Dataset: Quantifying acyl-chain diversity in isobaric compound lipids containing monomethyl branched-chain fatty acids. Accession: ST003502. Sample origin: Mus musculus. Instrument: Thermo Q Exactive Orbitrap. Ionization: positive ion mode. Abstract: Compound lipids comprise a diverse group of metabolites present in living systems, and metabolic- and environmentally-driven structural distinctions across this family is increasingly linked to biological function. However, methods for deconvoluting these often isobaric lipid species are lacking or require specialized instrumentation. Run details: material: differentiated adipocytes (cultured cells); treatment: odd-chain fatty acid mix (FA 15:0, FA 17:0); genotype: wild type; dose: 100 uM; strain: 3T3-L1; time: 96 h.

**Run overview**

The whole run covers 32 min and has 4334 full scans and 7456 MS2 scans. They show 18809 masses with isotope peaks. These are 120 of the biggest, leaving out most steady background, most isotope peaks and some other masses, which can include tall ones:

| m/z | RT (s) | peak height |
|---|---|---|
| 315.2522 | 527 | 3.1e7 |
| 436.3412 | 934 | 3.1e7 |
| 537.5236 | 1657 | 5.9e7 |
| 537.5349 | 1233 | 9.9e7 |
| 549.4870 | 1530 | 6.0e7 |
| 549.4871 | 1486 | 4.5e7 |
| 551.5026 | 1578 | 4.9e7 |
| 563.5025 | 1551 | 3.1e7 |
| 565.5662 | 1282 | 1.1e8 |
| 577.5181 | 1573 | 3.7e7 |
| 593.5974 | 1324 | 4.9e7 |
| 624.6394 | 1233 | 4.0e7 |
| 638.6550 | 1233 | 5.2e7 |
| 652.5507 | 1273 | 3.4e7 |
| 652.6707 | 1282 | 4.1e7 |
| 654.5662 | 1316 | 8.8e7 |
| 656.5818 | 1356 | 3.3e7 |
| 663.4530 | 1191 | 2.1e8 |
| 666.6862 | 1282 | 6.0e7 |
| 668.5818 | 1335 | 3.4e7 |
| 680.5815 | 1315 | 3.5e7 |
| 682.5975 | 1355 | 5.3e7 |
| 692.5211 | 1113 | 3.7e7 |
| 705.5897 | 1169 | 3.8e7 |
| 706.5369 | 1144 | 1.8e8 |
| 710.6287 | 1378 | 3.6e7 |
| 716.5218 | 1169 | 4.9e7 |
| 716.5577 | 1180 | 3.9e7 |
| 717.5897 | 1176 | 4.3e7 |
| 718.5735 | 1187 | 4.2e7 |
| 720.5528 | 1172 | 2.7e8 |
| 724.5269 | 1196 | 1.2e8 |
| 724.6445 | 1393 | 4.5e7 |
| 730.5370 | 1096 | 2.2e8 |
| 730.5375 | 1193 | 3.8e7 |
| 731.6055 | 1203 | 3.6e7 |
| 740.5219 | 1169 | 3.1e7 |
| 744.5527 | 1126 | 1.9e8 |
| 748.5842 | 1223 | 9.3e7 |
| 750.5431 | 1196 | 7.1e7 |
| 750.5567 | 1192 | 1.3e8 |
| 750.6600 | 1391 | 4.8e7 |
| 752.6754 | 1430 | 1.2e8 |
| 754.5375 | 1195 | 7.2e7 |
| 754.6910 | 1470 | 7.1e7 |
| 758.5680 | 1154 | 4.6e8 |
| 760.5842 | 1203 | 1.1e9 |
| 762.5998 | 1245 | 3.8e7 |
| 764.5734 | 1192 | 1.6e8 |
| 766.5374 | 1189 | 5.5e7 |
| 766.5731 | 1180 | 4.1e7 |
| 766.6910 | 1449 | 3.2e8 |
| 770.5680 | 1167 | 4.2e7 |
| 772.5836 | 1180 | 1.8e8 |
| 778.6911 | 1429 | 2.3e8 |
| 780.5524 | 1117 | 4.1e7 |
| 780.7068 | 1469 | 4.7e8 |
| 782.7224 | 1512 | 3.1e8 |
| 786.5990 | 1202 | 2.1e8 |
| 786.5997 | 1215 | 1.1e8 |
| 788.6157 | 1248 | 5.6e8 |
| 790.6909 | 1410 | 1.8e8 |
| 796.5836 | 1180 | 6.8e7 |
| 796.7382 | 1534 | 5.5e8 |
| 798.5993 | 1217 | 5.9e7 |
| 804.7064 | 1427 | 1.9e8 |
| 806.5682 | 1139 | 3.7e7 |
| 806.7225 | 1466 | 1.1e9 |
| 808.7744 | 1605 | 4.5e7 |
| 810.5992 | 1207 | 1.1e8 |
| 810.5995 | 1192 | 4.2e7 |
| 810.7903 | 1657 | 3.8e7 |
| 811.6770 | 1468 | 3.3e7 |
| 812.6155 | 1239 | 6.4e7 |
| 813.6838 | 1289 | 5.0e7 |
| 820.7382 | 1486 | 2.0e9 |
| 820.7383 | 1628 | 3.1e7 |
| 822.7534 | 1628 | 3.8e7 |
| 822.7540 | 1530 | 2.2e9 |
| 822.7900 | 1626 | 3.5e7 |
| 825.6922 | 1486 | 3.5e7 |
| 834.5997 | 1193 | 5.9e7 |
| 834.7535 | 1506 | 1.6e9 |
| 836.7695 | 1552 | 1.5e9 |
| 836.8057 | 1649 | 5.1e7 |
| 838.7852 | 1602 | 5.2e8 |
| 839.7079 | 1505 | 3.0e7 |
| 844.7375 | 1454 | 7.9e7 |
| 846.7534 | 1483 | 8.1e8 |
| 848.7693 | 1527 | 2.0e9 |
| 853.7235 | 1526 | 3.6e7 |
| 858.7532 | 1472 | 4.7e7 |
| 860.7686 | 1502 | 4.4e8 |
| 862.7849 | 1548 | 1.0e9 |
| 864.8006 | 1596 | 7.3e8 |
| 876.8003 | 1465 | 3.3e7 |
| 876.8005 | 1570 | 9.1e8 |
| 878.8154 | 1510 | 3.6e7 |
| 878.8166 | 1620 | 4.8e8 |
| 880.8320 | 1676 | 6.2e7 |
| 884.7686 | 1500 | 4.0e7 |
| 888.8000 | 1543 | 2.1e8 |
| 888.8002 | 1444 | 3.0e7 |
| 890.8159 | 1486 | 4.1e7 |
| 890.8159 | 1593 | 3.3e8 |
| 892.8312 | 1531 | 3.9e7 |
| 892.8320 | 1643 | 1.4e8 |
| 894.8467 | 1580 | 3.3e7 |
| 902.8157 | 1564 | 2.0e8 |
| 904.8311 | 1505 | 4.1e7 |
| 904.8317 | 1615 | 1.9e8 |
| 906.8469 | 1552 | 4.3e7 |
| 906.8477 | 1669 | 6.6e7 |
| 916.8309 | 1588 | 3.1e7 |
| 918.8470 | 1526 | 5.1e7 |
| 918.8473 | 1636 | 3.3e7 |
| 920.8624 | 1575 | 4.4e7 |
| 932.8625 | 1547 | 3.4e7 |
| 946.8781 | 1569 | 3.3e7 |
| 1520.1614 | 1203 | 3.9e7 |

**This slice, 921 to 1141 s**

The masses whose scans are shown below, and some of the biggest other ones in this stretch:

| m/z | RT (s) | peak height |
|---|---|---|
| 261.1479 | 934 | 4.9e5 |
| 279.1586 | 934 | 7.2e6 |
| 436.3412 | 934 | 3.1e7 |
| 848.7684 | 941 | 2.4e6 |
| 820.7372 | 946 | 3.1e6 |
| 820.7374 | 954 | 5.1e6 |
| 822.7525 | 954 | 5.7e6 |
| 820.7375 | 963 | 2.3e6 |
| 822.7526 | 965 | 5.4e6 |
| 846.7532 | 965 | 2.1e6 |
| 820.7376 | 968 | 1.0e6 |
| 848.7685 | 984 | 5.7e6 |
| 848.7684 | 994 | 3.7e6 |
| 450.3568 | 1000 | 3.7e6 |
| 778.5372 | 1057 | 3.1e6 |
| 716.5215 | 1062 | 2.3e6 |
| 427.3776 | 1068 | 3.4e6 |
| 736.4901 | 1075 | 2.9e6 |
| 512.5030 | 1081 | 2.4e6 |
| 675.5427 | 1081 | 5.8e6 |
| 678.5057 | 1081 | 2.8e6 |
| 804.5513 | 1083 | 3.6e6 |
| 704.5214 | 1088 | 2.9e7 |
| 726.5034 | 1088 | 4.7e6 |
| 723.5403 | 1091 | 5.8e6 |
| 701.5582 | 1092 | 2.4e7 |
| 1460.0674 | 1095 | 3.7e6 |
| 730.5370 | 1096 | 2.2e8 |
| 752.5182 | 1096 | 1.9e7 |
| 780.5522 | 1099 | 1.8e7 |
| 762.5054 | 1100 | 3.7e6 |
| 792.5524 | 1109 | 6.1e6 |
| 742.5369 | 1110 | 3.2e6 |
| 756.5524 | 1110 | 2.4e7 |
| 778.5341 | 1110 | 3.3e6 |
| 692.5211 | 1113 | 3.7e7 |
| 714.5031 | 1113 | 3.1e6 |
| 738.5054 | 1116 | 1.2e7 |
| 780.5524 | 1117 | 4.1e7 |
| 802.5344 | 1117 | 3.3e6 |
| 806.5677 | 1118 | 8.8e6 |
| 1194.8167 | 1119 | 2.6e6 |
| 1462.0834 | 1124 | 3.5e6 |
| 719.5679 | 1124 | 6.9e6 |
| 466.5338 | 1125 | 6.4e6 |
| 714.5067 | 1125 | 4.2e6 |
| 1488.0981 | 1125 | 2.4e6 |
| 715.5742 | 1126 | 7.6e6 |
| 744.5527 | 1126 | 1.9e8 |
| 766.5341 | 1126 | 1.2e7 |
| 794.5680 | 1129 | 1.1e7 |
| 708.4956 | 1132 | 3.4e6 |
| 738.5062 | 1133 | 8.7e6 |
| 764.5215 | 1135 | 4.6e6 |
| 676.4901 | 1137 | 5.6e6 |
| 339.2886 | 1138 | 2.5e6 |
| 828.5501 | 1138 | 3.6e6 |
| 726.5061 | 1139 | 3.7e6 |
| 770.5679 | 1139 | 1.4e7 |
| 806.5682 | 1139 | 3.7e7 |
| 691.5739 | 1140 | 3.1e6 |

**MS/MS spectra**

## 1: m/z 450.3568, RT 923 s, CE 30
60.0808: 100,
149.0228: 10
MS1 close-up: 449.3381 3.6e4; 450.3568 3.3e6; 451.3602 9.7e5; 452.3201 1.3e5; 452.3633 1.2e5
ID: The ion is C27H48NO4+. (p = 0.97).
Peak formulas, by exact mass: 60.0808: C3H10N+; 149.0228: C8H5O3+

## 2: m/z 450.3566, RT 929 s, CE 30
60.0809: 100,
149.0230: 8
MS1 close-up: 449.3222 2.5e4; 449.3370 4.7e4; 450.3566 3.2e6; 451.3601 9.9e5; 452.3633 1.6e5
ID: The ion is C27H48NO4+. (p = 0.97).
Peak formulas, by exact mass: 60.0809: C3H10N+; 149.0230: C8H5O3+

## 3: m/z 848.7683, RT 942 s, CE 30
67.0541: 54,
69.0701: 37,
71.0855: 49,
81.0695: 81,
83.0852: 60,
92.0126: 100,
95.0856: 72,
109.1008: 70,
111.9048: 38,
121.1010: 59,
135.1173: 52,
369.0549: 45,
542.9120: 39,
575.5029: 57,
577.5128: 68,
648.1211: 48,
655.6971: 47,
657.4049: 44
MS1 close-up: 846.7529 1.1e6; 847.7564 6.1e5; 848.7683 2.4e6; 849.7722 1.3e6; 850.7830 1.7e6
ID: The ion is C53H102NO6+. (p = 1.00).
Peak formulas, by exact mass: 67.0541: C5H7+; 69.0701: C5H9+; 71.0855: C5H11+; 81.0695: C6H9+; 83.0852: C6H11+; 95.0856: C7H11+; 109.1008: C8H13+; 121.1010: C9H13+; 135.1173: C10H15+; 575.5029: C37H67O4+

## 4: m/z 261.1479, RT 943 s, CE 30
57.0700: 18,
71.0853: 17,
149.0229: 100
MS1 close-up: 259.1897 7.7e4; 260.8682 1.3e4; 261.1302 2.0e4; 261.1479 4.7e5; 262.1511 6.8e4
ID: The ion is C16H21O3+. (p = 1.00).
Peak formulas, by exact mass: 57.0700: C4H9+; 71.0853: C5H11+; 149.0229: C8H5O3+

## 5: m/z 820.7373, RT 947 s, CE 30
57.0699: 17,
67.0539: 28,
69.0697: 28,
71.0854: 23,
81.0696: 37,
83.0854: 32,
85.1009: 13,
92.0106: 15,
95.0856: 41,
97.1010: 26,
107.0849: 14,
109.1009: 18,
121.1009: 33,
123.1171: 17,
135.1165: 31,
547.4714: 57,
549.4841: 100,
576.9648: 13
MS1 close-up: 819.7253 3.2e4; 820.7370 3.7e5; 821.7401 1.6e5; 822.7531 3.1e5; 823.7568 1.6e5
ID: [M+NH4]+ of TG 48:2, C51H94O6 (rule-based lipid annotation).
Peak formulas, by exact mass: 57.0699: C4H9+; 67.0539: C5H7+; 69.0697: C5H9+; 71.0854: C5H11+; 81.0696: C6H9+; 83.0854: C6H11+; 85.1009: C6H13+; 95.0856: C7H11+; 97.1010: C7H13+; 107.0849: C8H11+; 109.1009: C8H13+; 121.1009: C9H13+; 123.1171: C9H15+; 135.1165: C10H15+; 547.4714: C35H63O4+

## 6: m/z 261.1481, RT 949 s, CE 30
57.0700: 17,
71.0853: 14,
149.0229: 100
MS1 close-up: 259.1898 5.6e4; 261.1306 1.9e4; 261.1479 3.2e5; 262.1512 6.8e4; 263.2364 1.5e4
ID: The ion is C16H21O3+. (p = 1.00).
Peak formulas, by exact mass: 57.0700: C4H9+; 71.0853: C5H11+; 149.0229: C8H5O3+

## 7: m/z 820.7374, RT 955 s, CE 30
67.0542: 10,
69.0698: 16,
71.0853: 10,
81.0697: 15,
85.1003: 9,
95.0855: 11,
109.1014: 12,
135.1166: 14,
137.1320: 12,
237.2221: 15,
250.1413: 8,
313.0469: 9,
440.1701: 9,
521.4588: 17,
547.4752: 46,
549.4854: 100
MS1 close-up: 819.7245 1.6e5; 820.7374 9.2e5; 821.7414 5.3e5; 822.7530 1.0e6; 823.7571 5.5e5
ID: Likely formula C51H94O6 ([M+NH4]+, ion C51H98NO6+). (p = 0.92). Class: Glycerolipids.
Peak formulas, by exact mass: 67.0542: C5H7+; 69.0698: C5H9+; 71.0853: C5H11+; 81.0697: C6H9+; 85.1003: C6H13+; 95.0855: C7H11+; 109.1014: C8H13+; 135.1166: C10H15+; 137.1320: C10H17+; 549.4854: C35H65O4+

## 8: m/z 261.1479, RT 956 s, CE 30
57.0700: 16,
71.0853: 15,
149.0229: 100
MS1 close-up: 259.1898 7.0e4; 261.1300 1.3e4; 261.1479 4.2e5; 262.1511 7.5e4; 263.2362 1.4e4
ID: The ion is C16H21O3+. (p = 1.00).
Peak formulas, by exact mass: 57.0700: C4H9+; 71.0853: C5H11+; 149.0229: C8H5O3+

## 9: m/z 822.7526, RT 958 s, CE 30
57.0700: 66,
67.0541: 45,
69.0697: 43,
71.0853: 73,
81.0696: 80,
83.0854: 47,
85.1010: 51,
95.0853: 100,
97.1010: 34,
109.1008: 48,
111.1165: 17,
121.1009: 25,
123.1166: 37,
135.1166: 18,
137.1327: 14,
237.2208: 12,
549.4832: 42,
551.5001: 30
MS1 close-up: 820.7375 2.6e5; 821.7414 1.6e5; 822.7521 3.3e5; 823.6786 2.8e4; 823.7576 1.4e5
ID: triacylglycerol; TG 48:1; C51H96O6; [M+NH4]+.
Peak formulas, by exact mass: 57.0700: C4H9+; 67.0541: C5H7+; 69.0697: C5H9+; 71.0853: C5H11+; 81.0696: C6H9+; 83.0854: C6H11+; 85.1010: C6H13+; 95.0853: C7H11+; 97.1010: C7H13+; 109.1008: C8H13+; 111.1165: C8H15+; 121.1009: C9H13+; 123.1166: C9H15+; 135.1166: C10H15+; 137.1327: C10H17+; 237.2208: C16H29O+

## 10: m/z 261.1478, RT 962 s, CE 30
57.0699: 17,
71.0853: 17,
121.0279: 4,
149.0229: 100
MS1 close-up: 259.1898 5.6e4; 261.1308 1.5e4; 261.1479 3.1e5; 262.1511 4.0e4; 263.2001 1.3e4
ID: The ion is C16H21O3+. (p = 1.00).
Peak formulas, by exact mass: 57.0699: C4H9+; 71.0853: C5H11+; 121.0279: C7H5O2+; 149.0229: C8H5O3+

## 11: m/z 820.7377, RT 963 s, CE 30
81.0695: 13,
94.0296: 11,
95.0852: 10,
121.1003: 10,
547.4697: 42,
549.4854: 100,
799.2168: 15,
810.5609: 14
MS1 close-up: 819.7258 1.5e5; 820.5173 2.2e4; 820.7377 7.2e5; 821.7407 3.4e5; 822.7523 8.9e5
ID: Level 3: TG 48:2 | C51H94O6 | [M+NH4]+.
Peak formulas, by exact mass: 81.0695: C6H9+; 95.0852: C7H11+; 121.1003: C9H13+; 547.4697: C35H63O4+; 549.4854: C35H65O4+

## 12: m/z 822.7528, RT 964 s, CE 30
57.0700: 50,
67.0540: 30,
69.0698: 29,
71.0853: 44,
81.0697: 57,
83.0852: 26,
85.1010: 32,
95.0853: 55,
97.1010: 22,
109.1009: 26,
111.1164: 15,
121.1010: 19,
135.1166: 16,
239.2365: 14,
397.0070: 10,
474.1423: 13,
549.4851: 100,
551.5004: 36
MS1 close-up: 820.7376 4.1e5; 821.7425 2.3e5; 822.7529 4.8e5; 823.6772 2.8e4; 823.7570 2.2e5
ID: Lipid: TG 48:1 (C51H96O6, [M+NH4]+).
Peak formulas, by exact mass: 57.0700: C4H9+; 67.0540: C5H7+; 69.0698: C5H9+; 71.0853: C5H11+; 81.0697: C6H9+; 83.0852: C6H11+; 85.1010: C6H13+; 95.0853: C7H11+; 97.1010: C7H13+; 109.1009: C8H13+; 111.1164: C8H15+; 121.1010: C9H13+; 135.1166: C10H15+; 239.2365: C16H31O+; 549.4851: C35H65O4+; 551.5004: C35H67O4+

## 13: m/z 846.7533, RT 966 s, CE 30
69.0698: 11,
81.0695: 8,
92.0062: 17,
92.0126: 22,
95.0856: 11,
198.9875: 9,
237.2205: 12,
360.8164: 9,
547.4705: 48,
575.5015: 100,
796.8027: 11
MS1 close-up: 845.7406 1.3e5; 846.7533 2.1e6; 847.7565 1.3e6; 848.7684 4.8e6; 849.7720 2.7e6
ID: The ion is C53H100NO6+. (p = 1.00).
Peak formulas, by exact mass: 69.0698: C5H9+; 81.0695: C6H9+; 95.0856: C7H11+; 237.2205: C16H29O+; 547.4705: C35H63O4+; 575.5015: C37H67O4+

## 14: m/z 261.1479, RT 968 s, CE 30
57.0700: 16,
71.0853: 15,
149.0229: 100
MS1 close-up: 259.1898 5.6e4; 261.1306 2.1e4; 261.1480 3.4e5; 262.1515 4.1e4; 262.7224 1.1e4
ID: The ion is C16H21O3+. (p = 1.00).
Peak formulas, by exact mass: 57.0700: C4H9+; 71.0853: C5H11+; 149.0229: C8H5O3+

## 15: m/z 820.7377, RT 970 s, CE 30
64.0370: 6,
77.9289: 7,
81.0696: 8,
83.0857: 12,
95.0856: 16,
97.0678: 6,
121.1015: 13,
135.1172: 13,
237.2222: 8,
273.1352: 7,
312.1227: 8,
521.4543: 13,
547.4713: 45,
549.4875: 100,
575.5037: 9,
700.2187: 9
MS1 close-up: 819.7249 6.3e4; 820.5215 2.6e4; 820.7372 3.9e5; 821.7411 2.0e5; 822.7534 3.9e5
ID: [M+NH4]+ of TG 48:2, C51H94O6 (rule-based lipid annotation).
Peak formulas, by exact mass: 81.0696: C6H9+; 83.0857: C6H11+; 95.0856: C7H11+; 121.1015: C9H13+; 135.1172: C10H15+; 521.4543: C33H61O4+; 547.4713: C35H63O4+; 549.4875: C35H65O4+; 575.5037: C37H67O4+

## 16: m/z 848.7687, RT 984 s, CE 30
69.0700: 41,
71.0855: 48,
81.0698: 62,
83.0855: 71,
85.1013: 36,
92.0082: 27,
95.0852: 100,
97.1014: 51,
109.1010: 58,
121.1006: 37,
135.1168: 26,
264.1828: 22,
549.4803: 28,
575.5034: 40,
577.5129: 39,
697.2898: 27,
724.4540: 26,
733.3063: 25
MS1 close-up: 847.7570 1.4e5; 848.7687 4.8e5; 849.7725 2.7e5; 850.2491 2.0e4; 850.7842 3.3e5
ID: Likely formula C53H98O6 ([M+NH4]+, ion C53H102NO6+). (p = 0.98).
Peak formulas, by exact mass: 69.0700: C5H9+; 71.0855: C5H11+; 81.0698: C6H9+; 83.0855: C6H11+; 85.1013: C6H13+; 95.0852: C7H11+; 97.1014: C7H13+; 109.1010: C8H13+; 121.1006: C9H13+; 135.1168: C10H15+; 575.5034: C37H67O4+

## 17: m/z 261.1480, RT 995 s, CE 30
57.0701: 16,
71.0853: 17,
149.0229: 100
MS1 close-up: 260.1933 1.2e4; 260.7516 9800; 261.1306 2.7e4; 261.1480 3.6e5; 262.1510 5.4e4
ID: The ion is C16H21O3+. (p = 1.00). Class: Benzene and substituted derivatives.
Peak formulas, by exact mass: 57.0701: C4H9+; 71.0853: C5H11+; 149.0229: C8H5O3+

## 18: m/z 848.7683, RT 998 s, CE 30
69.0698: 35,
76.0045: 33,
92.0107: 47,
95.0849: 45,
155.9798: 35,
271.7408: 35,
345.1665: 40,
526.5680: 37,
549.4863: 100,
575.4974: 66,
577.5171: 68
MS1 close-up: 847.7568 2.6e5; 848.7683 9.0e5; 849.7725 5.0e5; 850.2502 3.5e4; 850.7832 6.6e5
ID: Likely formula C53H98O6 ([M+NH4]+, ion C53H102NO6+). (p = 0.97).
Peak formulas, by exact mass: 69.0698: C5H9+; 95.0849: C7H11+; 549.4863: C35H65O4+; 577.5171: C37H69O4+

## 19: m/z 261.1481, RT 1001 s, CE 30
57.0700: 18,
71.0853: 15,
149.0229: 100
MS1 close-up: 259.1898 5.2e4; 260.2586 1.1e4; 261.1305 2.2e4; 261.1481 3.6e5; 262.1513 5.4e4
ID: The ion is C16H21O3+. (p = 1.00).
Peak formulas, by exact mass: 57.0700: C4H9+; 71.0853: C5H11+; 149.0229: C8H5O3+

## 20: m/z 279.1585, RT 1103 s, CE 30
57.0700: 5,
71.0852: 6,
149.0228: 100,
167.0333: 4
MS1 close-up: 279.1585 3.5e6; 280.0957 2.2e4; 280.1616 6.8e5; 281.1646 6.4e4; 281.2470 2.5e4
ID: Tentatively MEHP, CCCCC(CC)COC(=O)c1ccccc1C(=O)O (C16H22O4, [M+H]+). (p = 0.67).
Chance of each structure for C16H22O4 [M+H]+: 0.67 MEHP, CCCCC(CC)COC(=O)c1ccccc1C(=O)O; 0.04 Octyl hydrogen phthalate, CCCCCCCCOC(=O)c1ccccc1C(=O)O; 0.29 not listed
Peak formulas, by exact mass: 57.0700: C4H9+; 71.0852: C5H11+; 149.0228: C8H5O3+; 167.0333: C8H7O4+

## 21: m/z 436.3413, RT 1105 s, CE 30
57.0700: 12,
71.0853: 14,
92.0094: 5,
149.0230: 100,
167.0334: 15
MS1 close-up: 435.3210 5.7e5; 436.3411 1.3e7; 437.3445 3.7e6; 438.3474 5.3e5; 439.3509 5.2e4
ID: Likely formula C26H42O4 ([M+NH4]+, ion C26H46NO4+). (p = 0.93).
Chance of each structure for C26H42O4 [M+NH4]+: 0.11 Dinonyl phthalate, CCCCCCCCCOC(=O)c1ccccc1C(=O)OCCCCCCCCC; 0.05 Octyl decyl phthalate, CCCCCCCCCCOC(=O)c1ccccc1C(=O)OCCCCCCCC; 0.04 1-O-heptyl 2-O-undecyl benzene-1,2-dicarboxylate, CCCCCCCCCCCOC(=O)c1ccccc1C(=O)OCCCCCCC; 0.03 bis(2-ethylheptyl) benzene-1,2-dicarboxylate, CCCCCC(CC)COC(=O)c1ccccc1C(=O)OCC(CC)CCCCC; 0.77 not listed
Peak formulas, by exact mass: 57.0700: C4H9+; 71.0853: C5H11+; 149.0230: C8H5O3+; 167.0334: C8H7O4+

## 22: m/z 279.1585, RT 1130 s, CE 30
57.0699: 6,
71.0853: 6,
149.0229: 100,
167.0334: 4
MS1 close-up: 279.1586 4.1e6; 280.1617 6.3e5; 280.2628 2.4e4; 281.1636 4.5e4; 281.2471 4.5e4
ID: The ion is C16H23O4+. (p = 1.00). Class: Benzene and substituted derivatives.
Peak formulas, by exact mass: 57.0699: C4H9+; 71.0853: C5H11+; 149.0229: C8H5O3+; 167.0334: C8H7O4+

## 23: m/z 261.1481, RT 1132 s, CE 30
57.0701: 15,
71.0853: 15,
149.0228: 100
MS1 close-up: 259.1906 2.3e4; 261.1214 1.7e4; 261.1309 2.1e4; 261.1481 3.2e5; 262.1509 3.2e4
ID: The ion is C16H21O3+. (p = 1.00).
Peak formulas, by exact mass: 57.0701: C4H9+; 71.0853: C5H11+; 149.0228: C8H5O3+

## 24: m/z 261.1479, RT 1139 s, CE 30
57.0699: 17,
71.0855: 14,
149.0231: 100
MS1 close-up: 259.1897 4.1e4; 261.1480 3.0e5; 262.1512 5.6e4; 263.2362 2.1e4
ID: The ion is C16H21O3+. (p = 1.00).
Peak formulas, by exact mass: 57.0699: C4H9+; 71.0855: C5H11+; 149.0231: C8H5O3+

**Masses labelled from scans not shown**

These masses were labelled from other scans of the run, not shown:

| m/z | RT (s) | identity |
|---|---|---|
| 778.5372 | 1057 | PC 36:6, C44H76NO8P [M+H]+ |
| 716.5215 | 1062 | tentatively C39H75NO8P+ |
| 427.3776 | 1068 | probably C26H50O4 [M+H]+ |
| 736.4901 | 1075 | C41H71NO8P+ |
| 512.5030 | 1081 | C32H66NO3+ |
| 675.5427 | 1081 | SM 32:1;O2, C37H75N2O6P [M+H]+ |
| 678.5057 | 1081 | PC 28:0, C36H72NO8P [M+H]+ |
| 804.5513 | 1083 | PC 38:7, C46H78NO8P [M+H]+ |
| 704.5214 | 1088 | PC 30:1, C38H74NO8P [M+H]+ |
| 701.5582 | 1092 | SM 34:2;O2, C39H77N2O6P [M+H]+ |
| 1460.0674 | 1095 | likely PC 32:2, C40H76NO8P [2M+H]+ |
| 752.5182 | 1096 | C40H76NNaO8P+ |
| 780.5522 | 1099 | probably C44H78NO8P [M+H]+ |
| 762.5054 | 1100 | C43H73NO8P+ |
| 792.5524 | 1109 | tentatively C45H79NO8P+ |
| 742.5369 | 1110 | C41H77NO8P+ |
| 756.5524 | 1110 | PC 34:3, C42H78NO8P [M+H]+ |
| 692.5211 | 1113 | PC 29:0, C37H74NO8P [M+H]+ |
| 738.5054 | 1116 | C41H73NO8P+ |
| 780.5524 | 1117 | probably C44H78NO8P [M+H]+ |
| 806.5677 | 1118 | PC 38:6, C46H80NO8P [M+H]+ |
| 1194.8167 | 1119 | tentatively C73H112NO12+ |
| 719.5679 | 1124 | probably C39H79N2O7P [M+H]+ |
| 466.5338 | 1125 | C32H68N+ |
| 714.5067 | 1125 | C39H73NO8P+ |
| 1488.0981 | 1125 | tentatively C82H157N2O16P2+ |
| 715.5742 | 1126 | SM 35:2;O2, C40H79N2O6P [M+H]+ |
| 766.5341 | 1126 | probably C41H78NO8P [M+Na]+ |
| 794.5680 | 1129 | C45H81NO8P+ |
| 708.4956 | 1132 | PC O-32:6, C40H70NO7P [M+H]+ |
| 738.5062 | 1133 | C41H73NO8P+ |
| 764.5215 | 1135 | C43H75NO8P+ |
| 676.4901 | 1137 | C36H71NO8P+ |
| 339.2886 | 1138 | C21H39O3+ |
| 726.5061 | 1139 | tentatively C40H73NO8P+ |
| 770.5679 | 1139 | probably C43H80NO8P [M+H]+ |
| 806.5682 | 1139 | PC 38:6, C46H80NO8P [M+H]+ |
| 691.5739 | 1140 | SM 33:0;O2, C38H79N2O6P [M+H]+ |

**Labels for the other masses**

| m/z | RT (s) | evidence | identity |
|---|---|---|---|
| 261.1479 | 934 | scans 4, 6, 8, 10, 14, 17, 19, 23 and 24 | C16H21O3+ |
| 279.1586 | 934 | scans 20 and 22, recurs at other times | tentatively MEHP, C16H22O4 [M+H]+, usually a lab contaminant (perhaps background, or a peak's tail) |
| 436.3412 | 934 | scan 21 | probably C26H42O4 [M+NH4]+ |
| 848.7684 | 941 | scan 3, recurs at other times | C53H102NO6+ (perhaps background, or a peak's tail) |
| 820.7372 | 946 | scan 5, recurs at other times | TG 48:2, C51H94O6 [M+NH4]+ (perhaps background, or a peak's tail) |
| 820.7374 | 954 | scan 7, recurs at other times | probably C51H94O6 [M+NH4]+ (perhaps background, or a peak's tail) |
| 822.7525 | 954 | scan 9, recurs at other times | TG 48:1, C51H96O6 [M+NH4]+ (perhaps background, or a peak's tail) |
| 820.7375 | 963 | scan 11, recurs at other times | TG 48:2, C51H94O6 [M+NH4]+ (perhaps background, or a peak's tail) |
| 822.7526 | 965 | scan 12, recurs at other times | TG 48:1, C51H96O6 [M+NH4]+ (perhaps background, or a peak's tail) |
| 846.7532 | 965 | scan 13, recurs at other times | C53H100NO6+ (perhaps background, or a peak's tail) |
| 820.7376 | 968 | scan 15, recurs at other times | TG 48:2, C51H94O6 [M+NH4]+ (perhaps background, or a peak's tail) |
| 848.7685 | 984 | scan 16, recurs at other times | probably C53H98O6 [M+NH4]+ (perhaps background, or a peak's tail) |
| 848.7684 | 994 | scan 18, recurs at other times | probably C53H98O6 [M+NH4]+ (perhaps background, or a peak's tail) |
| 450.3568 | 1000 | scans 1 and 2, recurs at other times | C27H48NO4+ (perhaps background, or a peak's tail) |
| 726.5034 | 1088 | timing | probably [M+Na]+ of the molecule that gives 704.5214 (PC 30:1) |
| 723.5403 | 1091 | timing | probably [M+Na]+ of the molecule that gives 701.5582 (SM 34:2;O2) |
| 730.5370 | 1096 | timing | probably [M+H]+ of the molecule that gives 1460.0674 (likely PC 32:2) |
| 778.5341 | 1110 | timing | probably [M+Na]+ of the molecule that gives 756.5524 (PC 34:3) |
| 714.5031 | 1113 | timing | probably [M+Na]+ of the molecule that gives 692.5211 (PC 29:0) |
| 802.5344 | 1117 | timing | probably [M+Na]+ of the molecule that gives 780.5524 (C44H78NO8P) |
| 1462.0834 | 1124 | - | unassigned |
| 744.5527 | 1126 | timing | probably [M+H]+ of the molecule that gives 766.5341 (C41H78NO8P) |
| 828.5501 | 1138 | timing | probably [M+Na]+ of the molecule that gives 806.5682 (PC 38:6) |

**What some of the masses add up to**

- At 1088 s, 2 masses probably come from one molecule, PC 30:1 (C38H74NO8P): 704.5214 [M+H]+ and 726.5034 [M+Na]+.
- At 1092 s, 2 masses probably come from one molecule, SM 34:2;O2 (C39H77N2O6P): 701.5582 [M+H]+ and 723.5403 [M+Na]+.
- At 1095 s, 2 masses probably come from one molecule, likely PC 32:2 (C40H76NO8P): 1460.0674 [2M+H]+ and 730.5370 [M+H]+.
- At 1110 s, 2 masses probably come from one molecule, PC 34:3 (C42H78NO8P): 756.5524 [M+H]+ and 778.5341 [M+Na]+.
- At 1113 s, 2 masses probably come from one molecule, PC 29:0 (C37H74NO8P): 692.5211 [M+H]+ and 714.5031 [M+Na]+.
- At 1117 s, 2 masses probably come from one molecule, C44H78NO8P: 780.5524 [M+H]+ and 802.5344 [M+Na]+.
- At 1126 s, 2 masses probably come from one molecule, C41H78NO8P: 766.5341 [M+Na]+ and 744.5527 [M+H]+.
- At 1139 s, 2 masses probably come from one molecule, PC 38:6 (C46H80NO8P): 806.5682 [M+H]+ and 828.5501 [M+Na]+.